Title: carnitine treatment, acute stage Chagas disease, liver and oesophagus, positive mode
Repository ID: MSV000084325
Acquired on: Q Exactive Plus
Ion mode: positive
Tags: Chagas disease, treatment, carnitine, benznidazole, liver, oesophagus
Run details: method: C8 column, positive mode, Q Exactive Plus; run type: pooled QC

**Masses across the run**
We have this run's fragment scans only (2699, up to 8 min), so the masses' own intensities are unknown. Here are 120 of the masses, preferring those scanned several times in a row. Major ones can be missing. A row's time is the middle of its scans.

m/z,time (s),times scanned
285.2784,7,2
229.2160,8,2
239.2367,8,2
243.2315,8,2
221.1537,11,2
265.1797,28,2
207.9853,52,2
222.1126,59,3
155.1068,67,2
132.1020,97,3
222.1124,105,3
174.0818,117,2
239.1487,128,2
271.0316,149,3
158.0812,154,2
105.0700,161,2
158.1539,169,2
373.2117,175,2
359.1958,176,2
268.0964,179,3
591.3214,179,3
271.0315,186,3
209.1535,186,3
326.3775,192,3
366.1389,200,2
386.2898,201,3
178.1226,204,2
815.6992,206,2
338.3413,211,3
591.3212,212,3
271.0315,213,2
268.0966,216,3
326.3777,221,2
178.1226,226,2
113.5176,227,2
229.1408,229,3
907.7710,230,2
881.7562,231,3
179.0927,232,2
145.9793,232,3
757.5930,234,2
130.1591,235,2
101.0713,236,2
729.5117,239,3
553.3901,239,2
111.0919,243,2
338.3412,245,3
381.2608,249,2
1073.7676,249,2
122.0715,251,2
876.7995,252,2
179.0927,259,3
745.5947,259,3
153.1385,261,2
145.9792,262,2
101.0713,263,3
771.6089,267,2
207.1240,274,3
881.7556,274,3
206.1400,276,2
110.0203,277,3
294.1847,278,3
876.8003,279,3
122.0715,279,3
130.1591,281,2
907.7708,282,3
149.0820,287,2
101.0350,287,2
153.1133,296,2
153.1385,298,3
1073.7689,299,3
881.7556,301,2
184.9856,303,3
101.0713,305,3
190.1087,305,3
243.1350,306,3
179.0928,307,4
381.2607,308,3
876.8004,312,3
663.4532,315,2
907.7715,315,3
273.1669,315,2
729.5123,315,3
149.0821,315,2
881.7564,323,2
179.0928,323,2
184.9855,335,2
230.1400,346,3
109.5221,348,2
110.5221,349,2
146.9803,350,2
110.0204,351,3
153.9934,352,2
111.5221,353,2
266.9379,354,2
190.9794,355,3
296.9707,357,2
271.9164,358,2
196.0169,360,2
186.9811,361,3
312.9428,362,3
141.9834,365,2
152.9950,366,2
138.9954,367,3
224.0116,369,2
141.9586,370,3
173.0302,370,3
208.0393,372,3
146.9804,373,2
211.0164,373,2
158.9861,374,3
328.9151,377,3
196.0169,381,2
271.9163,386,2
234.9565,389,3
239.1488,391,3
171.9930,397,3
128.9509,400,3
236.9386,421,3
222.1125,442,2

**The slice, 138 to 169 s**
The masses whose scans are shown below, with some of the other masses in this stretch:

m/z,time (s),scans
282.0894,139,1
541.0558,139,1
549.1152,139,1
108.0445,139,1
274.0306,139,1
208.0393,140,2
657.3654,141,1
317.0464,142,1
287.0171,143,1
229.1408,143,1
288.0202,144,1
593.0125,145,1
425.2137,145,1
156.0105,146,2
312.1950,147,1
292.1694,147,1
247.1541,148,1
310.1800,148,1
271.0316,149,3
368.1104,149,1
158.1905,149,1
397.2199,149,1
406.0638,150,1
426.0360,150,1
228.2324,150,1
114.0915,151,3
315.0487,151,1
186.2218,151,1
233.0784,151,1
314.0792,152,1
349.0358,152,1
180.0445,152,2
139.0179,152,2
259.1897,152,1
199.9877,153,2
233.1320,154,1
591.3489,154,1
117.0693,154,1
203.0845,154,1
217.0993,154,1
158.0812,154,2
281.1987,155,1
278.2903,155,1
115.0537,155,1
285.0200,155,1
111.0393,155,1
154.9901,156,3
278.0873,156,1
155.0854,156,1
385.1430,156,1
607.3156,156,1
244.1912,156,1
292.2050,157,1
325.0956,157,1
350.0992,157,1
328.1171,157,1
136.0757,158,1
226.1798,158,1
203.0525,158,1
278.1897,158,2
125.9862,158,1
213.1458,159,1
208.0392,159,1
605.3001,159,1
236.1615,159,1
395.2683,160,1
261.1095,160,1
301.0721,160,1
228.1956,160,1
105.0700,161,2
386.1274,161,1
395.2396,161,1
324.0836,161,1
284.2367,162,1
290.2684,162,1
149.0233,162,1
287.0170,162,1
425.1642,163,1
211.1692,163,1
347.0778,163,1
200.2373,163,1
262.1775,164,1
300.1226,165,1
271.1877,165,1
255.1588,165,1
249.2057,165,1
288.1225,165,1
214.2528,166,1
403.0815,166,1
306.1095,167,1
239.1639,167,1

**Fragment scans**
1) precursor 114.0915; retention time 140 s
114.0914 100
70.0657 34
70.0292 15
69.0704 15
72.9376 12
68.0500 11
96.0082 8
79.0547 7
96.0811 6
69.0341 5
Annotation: Likely formula C6H11NO ([M+H]+, ion C6H12NO+).
Candidates, with the chance of each:
Caprolactam, OC1=NCCCCC1 as [M+H]+: 18%
Aminocaproic acid, NCCCCCC(=O)O as [M+H-H2O]+: 4%
not listed: 78%
Assigned peaks:
68.0500 C4H6N+ (loss of C2H6O)
69.0341 C4H5O+ (loss of C2H7N)
69.0704 C5H9+ (loss of CH3NO)
70.0292 C3H4NO+ (loss of C3H8)
70.0657 C4H8N+ (loss of C2H4O)
79.0547 C6H7+ (loss of H2O + NH3)
96.0811 C6H10N+ (loss of H2O)
114.0914 C6H12NO+ (precursor)

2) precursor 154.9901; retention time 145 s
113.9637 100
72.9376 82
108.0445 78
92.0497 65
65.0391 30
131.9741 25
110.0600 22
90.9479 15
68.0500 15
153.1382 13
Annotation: Probably not a sample metabolite as such: iron adduct ion, FeC4H7N2O+. This scan alone may not settle the call.

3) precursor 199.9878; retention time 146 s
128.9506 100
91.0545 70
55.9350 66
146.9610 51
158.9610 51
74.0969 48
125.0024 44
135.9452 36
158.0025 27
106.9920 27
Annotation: Probably not a sample metabolite as such: iron adduct ion, FeC5H8N2O3+.

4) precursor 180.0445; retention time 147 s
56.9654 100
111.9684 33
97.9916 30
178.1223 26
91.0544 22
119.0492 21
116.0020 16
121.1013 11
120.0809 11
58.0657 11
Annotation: Fragments with one fitting formula: 58.0657 C3H8N+. Formula: undetermined. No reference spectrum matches.

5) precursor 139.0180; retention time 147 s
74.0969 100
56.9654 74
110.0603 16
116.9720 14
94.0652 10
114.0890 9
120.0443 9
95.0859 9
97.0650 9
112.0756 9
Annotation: Formula: undetermined. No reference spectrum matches.

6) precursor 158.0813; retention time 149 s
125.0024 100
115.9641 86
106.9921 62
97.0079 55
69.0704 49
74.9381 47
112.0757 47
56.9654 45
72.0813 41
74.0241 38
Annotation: Likely formula C7H11NO3 ([M+H]+, ion C7H12NO3+).

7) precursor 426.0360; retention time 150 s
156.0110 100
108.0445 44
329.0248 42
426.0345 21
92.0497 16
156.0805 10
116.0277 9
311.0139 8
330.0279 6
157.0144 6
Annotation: Likely formula C15H15N5O4S3 ([M+H]+, ion C15H16N5O4S3+). Class: Benzene and substituted derivatives.
Candidates for C15H15N5O4S3 [M+H]+, with the chance of each:
Cc1nnc(NS(=O)(=O)c2ccc(NS(=O)(=O)c3ccc(N)cc3)cc2)s1 (in silico): 22%
not listed: 78%
Assigned peaks:
92.0497 C6H6N+
108.0445 C6H6NO+
116.0277 C3H6N3S+
156.0110 C6H6NO2S+
156.0805 C11H10N+
329.0248 C10H11N5O4S2+•
426.0345 C15H16N5O4S3+ (precursor)

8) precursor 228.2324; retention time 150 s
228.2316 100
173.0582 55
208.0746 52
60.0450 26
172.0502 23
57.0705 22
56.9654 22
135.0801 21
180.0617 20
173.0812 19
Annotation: Composition C14H30NO+; not identified further. This scan alone may not settle the call. Some main peaks are unassigned, so the spectrum may be mixed.

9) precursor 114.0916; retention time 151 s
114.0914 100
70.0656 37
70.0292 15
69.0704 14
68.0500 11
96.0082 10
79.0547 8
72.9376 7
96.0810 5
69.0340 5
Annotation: Likely formula C6H11NO ([M+H]+, ion C6H12NO+).
Assigned peaks:
68.0500 C4H6N+ (loss of C2H6O)
69.0340 C4H5O+ (loss of C2H7N)
69.0704 C5H9+ (loss of CH3NO)
70.0292 C3H4NO+ (loss of C3H8)
70.0656 C4H8N+ (loss of C2H4O)
79.0547 C6H7+ (loss of H2O + NH3)
96.0810 C6H10N+ (loss of H2O)
114.0914 C6H12NO+ (precursor)

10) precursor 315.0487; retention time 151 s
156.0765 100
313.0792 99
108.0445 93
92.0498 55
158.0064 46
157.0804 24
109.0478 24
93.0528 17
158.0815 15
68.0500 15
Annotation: Fragments with one fitting formula: 158.0815 C7H12NO3+, 156.0765 C6H10N3O2+, 108.0445 C6H6NO+, 92.0498 C6H6N+, 68.0500 C4H6N+. Formula: undetermined. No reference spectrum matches.

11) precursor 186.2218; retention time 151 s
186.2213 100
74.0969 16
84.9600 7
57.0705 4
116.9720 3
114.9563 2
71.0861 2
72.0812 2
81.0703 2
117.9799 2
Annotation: Ion formula probably C12H28N+.
Assigned peaks:
57.0705 C4H9+
71.0861 C5H11+
72.0812 C4H10N+
74.0969 C4H12N+
186.2213 C12H28N+ (precursor)

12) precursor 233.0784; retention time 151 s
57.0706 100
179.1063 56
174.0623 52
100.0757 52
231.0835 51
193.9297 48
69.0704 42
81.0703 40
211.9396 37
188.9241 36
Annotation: Ion formula probably C11H14NaO4+.

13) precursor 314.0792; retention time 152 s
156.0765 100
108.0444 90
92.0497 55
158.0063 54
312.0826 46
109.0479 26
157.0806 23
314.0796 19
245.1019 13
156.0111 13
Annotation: Fragments with one fitting formula: 156.0765 C6H10N3O2+, 108.0444 C6H6NO+, 92.0497 C6H6N+. Formula: undetermined. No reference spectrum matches.

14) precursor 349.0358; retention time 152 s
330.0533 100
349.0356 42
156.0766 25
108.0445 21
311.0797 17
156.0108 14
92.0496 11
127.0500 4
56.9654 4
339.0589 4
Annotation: Ion formula probably C12H14KN4O4S+. Some main peaks are unassigned, so the spectrum may be mixed.

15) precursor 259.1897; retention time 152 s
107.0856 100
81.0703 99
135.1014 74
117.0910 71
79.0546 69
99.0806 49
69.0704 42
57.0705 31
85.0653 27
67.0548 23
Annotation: Likely formula C14H26O4 ([M+H]+, ion C14H27O4+).
Assigned peaks:
57.0705 C4H9+
67.0548 C5H7+
69.0704 C5H9+
79.0546 C6H7+
81.0703 C6H9+
85.0653 C5H9O+
99.0806 C6H11O+
107.0856 C8H11+
117.0910 C6H13O2+
135.1014 C6H15O3+

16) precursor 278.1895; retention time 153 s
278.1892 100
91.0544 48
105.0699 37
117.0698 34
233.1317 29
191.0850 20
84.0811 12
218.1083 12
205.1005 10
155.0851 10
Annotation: [M+H]+ of Amitriptyline (C20H23N); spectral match. CN(C)CCC=C1c2ccccc2CCc2ccccc21 A positional isomer or stereoisomer could give the same spectrum. (Benzenoids / Dibenzocycloheptenes).
Assigned peaks:
84.0811 C5H10N+
91.0544 C7H7+ benzyl/tropylium
105.0699 C8H9+
117.0698 C9H9+
155.0851 C12H11+
191.0850 C15H11+ (loss of C5H13N)
205.1005 C16H13+ from *C=C1c2ccccc2CCc2ccccc21
218.1083 C17H14+•
233.1317 C18H17+ (loss of C2H7N)
278.1892 C20H24N+ (precursor)

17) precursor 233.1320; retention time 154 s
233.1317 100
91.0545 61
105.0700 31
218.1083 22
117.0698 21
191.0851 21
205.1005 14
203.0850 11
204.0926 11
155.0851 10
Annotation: Composition C18H17+; not identified further.
Assigned peaks:
91.0545 C7H7+
105.0700 C8H9+
117.0698 C9H9+
155.0851 C12H11+ (loss of C6H6)
191.0851 C15H11+ (loss of C3H6)
203.0850 C16H11+ (loss of C2H6)
204.0926 C16H12+•
205.1005 C16H13+ (loss of C2H4)
218.1083 C17H14+•
233.1317 C18H17+ (precursor)

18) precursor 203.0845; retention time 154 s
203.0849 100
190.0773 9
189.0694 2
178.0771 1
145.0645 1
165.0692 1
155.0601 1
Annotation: Ion formula probably C16H11+. May be an in-source fragment.
Assigned peaks:
165.0692 C13H9+ (loss of C3H2)
178.0771 C14H10+•
189.0694 C15H9+ (loss of CH2)
190.0773 C15H10+•
203.0849 C16H11+ (precursor)

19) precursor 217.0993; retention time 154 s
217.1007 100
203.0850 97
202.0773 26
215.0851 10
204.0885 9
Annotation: Composition C17H13+; not identified further.
Assigned peaks:
202.0773 C16H10+•
203.0850 C16H11+ (loss of CH2)
217.1007 C17H13+ (precursor)

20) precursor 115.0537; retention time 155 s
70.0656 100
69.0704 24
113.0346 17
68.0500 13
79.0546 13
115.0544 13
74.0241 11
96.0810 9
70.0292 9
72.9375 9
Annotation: Fragments with one fitting formula: 79.0546 C6H7+. Formula: undetermined. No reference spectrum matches.

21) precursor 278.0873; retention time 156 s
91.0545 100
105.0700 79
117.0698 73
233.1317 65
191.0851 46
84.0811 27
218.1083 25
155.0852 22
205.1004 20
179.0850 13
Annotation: Fragments with one fitting formula: 84.0811 C5H10N+. Commonly read as 84.0811 (lysine or pipecolate immonium), though other structures fit. Ranked ion formulas (unconfirmed): C10H16NO8+ 0.35. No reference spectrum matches.

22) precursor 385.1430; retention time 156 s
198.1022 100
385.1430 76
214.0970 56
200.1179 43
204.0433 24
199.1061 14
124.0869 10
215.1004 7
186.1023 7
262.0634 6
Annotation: Likely formula C18H20N6O2S ([M+H]+, ion C18H21N6O2S+). Class: Benzene and substituted derivatives.
Candidates for C18H20N6O2S [M+H]+, with the chance of each:
Cc1cc(C)nc(Nc2ccc(S(=O)(=O)Nc3nc(C)cc(C)n3)cc2)n1 (in silico): 23%
not listed: 77%
Assigned peaks:
124.0869 C6H10N3+
186.1023 C11H12N3+
200.1179 C12H14N3+
214.0970 C12H12N3O+
385.1430 C18H21N6O2S+ (precursor)

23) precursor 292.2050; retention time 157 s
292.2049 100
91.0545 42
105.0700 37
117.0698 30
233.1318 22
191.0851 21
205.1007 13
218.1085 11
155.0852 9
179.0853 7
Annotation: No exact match. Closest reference: Nortriptyline, CNCCC=C1c2ccccc2CCc2ccccc21 ([M+H]+ 264.1747), shifted by +28.0313 (+C2H4). 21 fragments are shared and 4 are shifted. So [M+H]+ of C21H25N. The scaffold is a hypothesis.
Assigned peaks:
91.0545 C7H7+
105.0700 C8H9+
117.0698 C9H9+
155.0852 C12H11+
179.0853 C14H11+
191.0851 C15H11+
205.1007 C16H13+ (loss of C5H13N)
218.1085 C17H14+•
233.1318 C18H17+ (loss of C3H9N)
292.2049 C21H26N+ (precursor)

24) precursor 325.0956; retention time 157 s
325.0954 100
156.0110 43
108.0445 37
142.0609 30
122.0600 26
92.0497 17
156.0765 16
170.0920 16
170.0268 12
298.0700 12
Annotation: Likely formula C13H16N4O4S ([M+H]+, ion C13H17N4O4S+). Class: Benzene and substituted derivatives.
Assigned peaks:
92.0497 C6H6N+
108.0445 C6H6NO+
122.0600 C7H8NO+
142.0609 C5H8N3O2+
156.0110 C6H6NO2S+
156.0765 C6H10N3O2+
170.0268 C7H8NO2S+
170.0920 C7H12N3O2+
325.0954 C13H17N4O4S+ (precursor)

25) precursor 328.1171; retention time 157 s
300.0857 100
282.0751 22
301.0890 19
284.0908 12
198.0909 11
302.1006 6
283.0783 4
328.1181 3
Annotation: Likely formula C18H17NO5 ([M+H]+, ion C18H18NO5+).
Assigned peaks:
198.0909 C13H12NO+
282.0751 C16H12NO4+ (loss of C2H6O)
284.0908 C16H14NO4+ (loss of C2H4O)
300.0857 C16H14NO5+ (loss of C2H4)
328.1181 C18H18NO5+ (precursor)

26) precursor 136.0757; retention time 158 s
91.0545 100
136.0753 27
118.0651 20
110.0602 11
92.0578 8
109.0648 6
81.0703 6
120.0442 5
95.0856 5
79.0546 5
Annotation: Composition C8H10NO+; not identified further.
Assigned peaks:
79.0546 C6H7+ (loss of C2H3NO)
81.0703 C6H9+ (loss of C2HNO)
91.0545 C7H7+ (loss of CH3NO)
109.0648 C7H9O+ (loss of HCN)
110.0602 C6H8NO+ (loss of C2H2)
118.0651 C8H8N+ (loss of H2O)
120.0442 C7H6NO+ (loss of CH4)
136.0753 C8H10NO+ (precursor)

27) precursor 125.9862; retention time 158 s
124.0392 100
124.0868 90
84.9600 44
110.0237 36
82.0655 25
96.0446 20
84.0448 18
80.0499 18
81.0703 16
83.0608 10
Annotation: Formula: undetermined. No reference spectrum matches.

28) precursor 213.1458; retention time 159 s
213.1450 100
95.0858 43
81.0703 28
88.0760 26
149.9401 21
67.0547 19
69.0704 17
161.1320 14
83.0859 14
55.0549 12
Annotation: Formula: undetermined. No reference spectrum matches.

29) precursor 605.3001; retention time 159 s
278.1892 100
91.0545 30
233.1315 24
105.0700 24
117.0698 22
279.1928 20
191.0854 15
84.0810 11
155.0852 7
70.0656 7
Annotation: Fragments with one fitting formula: 155.0852 C12H11+, 117.0698 C9H9+, 105.0700 C8H9+, 91.0545 C7H7+, 84.0810 C5H10N+, 70.0656 C4H8N+. Commonly read as 91.0545 (benzyl or tropylium), though other structures fit. Formula: undetermined. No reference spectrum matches.

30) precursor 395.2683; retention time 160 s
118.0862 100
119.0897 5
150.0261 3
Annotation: Fragments with one fitting formula: 118.0862 C5H12NO2+. Ranked ion formulas (unconfirmed): C25H35N2O2+ 0.49. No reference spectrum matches.

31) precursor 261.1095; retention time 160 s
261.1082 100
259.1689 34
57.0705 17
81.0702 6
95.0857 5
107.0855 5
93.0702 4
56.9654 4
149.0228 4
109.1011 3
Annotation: Ion formula probably C13H18NaO4+. This ion alone may not settle the call.
Assigned peaks:
57.0705 C4H9+
81.0702 C6H9+
93.0702 C7H9+
95.0857 C7H11+
107.0855 C8H11+
109.1011 C8H13+
149.0228 C8H5O3+
261.1082 C13H18NaO4+ (precursor)

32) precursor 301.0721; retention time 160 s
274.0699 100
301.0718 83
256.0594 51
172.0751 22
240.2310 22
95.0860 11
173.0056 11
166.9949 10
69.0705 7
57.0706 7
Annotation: Ion formula probably C12H14N4NaO2S+. This spectrum alone may not be enough to confirm it. Some main peaks are unassigned, so the spectrum may be mixed.

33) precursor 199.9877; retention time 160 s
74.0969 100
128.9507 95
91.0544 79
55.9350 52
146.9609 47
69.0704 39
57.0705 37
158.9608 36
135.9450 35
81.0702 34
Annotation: Probably not a sample metabolite as such: iron adduct ion, FeC5H8N2O3+.

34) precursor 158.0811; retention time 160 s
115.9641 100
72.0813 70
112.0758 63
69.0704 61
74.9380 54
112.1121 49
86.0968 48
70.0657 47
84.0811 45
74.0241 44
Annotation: Likely formula C7H11NO3 ([M+H]+, ion C7H12NO3+).
Assigned peaks:
69.0704 C5H9+ (loss of C2H3NO3)
70.0657 C4H8N+ (loss of C3H4O3)
72.0813 C4H10N+ (loss of C3H2O3)
74.0241 C2H4NO2+ (loss of C5H8O)
84.0811 C5H10N+ (loss of C2H2O3)
86.0968 C5H12N+ (loss of C2O3)
112.0758 C6H10NO+ (loss of CH2O2)

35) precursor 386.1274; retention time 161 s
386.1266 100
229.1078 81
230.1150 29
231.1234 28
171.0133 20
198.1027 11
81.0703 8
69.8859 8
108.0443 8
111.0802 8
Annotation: Ion formula probably C18H20N5O3S+.
Assigned peaks:
81.0703 C6H9+
108.0443 C6H6NO+
111.0802 C7H11O+
229.1078 C12H13N4O+
231.1234 C12H15N4O+
386.1266 C18H20N5O3S+ (precursor)

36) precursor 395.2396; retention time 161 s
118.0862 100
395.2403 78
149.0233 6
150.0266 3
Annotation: Ion formula probably C20H36NaO6+. This scan alone may not settle the call. Some main peaks are unassigned, so the spectrum may be mixed.

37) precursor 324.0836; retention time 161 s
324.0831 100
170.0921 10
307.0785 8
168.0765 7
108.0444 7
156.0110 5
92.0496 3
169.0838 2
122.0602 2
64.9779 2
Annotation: Fragments with one fitting formula: 170.0921 C7H12N3O2+, 168.0765 C7H10N3O2+, 122.0602 C7H8NO+, 108.0444 C6H6NO+, 92.0496 C6H6N+. Formula: undetermined. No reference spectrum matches.

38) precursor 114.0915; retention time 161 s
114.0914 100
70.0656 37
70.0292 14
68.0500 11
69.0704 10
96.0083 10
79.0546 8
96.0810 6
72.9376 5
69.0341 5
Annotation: Likely formula C6H11NO ([M+H]+, ion C6H12NO+).
Assigned peaks:
68.0500 C4H6N+ (loss of C2H6O)
69.0341 C4H5O+ (loss of C2H7N)
69.0704 C5H9+ (loss of CH3NO)
70.0292 C3H4NO+ (loss of C3H8)
70.0656 C4H8N+ (loss of C2H4O)
79.0546 C6H7+ (loss of H2O + NH3)
96.0810 C6H10N+ (loss of H2O)
114.0914 C6H12NO+ (precursor)

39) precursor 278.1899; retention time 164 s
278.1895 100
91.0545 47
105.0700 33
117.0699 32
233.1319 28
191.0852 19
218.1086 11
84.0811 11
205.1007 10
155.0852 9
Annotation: Composition C20H24N+; not identified further.
Assigned peaks:
84.0811 C5H10N+
91.0545 C7H7+
105.0700 C8H9+
117.0699 C9H9+
155.0852 C12H11+
191.0852 C15H11+ (loss of C5H13N)
205.1007 C16H13+ (loss of C4H11N)
218.1086 C17H14+•
233.1319 C18H17+ (loss of C2H7N)
278.1895 C20H24N+ (precursor)

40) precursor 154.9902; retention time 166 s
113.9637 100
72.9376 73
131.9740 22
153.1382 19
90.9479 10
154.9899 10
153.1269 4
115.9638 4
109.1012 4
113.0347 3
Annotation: Likely inorganic or metal-containing ion.

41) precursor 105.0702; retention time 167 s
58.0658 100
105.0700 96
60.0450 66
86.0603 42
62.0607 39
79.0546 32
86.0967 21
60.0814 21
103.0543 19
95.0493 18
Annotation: Fragments with one fitting formula: 103.0543 C8H7+, 79.0546 C6H7+. Formula: undetermined. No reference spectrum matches.

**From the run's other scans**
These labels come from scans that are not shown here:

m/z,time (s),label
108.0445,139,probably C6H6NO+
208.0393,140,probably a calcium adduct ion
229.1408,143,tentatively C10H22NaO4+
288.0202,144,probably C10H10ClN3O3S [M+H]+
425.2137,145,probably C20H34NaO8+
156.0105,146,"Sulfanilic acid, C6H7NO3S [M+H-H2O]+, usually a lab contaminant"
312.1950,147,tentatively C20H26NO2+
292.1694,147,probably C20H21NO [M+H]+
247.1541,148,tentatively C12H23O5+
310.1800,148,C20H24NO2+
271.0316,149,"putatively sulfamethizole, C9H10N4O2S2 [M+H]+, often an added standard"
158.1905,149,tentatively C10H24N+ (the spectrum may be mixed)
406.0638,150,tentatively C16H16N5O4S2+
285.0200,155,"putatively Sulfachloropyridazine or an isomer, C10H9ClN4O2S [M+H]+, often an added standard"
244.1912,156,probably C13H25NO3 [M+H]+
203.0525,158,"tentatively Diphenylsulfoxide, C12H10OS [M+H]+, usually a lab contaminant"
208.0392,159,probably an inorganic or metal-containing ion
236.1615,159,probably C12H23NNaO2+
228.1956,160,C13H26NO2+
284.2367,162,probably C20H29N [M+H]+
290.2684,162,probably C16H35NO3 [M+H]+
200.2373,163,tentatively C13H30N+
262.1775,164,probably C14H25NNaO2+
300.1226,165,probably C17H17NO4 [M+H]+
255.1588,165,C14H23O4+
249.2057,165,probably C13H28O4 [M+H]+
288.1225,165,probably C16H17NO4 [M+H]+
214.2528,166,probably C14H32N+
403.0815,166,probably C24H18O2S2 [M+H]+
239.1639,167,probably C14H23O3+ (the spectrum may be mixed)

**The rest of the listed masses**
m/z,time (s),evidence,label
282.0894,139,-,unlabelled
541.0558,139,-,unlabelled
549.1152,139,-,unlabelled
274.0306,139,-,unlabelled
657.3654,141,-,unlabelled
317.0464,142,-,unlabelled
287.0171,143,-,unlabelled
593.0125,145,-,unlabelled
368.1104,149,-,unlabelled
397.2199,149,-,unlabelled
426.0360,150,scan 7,probably C15H15N5O4S3 [M+H]+
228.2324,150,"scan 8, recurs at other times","probably C14H30NO+ (the spectrum may be mixed) (perhaps background, or a peak's tail)"
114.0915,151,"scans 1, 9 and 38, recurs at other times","probably C6H11NO [M+H]+ (perhaps background, or a peak's tail)"
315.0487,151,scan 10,unlabelled
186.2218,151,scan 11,tentatively C12H28N+
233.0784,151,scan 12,tentatively C11H14NaO4+
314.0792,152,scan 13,unlabelled
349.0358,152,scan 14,tentatively C12H14KN4O4S+ (the spectrum may be mixed)
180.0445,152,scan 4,unlabelled
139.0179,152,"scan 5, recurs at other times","unlabelled (perhaps background, or a peak's tail)"
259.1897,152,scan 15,probably C14H26O4 [M+H]+
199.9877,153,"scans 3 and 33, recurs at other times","probably an iron adduct ion (perhaps background, or a peak's tail)"
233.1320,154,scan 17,C18H17+
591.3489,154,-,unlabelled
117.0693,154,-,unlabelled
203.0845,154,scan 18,tentatively C16H11+
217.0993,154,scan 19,C17H13+
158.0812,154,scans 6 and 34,probably C7H11NO3 [M+H]+
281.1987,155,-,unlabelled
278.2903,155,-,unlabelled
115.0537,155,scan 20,unlabelled
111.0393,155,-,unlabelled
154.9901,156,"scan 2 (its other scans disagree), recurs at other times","probably an iron adduct ion (perhaps background, or a peak's tail)"
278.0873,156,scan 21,unlabelled
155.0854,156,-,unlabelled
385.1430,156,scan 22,probably C18H20N6O2S [M+H]+
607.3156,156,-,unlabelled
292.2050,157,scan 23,probably C21H25N [M+H]+
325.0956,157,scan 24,probably C13H16N4O4S [M+H]+
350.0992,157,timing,probably [M+Na]+ of the molecule that gives 328.1171 (C18H17NO5)
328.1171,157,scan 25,probably C18H17NO5 [M+H]+
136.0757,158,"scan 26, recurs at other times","C8H10NO+ (perhaps background, or a peak's tail)"
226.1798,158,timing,probably [M+H-H2O]+ of the molecule that gives 244.1912 (C13H25NO3)
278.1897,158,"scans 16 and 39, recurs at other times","putatively Amitriptyline, C20H23N [M+H]+ (perhaps background, or a peak's tail)"
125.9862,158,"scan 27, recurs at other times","unlabelled (perhaps background, or a peak's tail)"
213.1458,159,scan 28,unlabelled
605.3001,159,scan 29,unlabelled
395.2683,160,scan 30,unlabelled
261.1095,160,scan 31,tentatively C13H18NaO4+
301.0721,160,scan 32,tentatively C12H14N4NaO2S+ (the spectrum may be mixed)
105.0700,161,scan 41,unlabelled
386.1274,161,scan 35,tentatively C18H20N5O3S+
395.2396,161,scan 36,tentatively C20H36NaO6+ (the spectrum may be mixed)
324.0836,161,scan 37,unlabelled
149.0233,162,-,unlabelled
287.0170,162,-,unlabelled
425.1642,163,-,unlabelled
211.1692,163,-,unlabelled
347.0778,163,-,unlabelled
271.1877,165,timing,probably [M+Na]+ of the molecule that gives 249.2057 (C13H28O4)
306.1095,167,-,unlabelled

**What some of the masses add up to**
- At 156 s, 2 masses probably come from one molecule, C13H25NO3: 244.1912 [M+H]+ and 226.1798 [M+H-H2O]+.
- At 157 s, 2 masses probably come from one molecule, C18H17NO5: 328.1171 [M+H]+ and 350.0992 [M+Na]+.
- At 165 s, 2 masses probably come from one molecule, C13H28O4: 249.2057 [M+H]+ and 271.1877 [M+Na]+.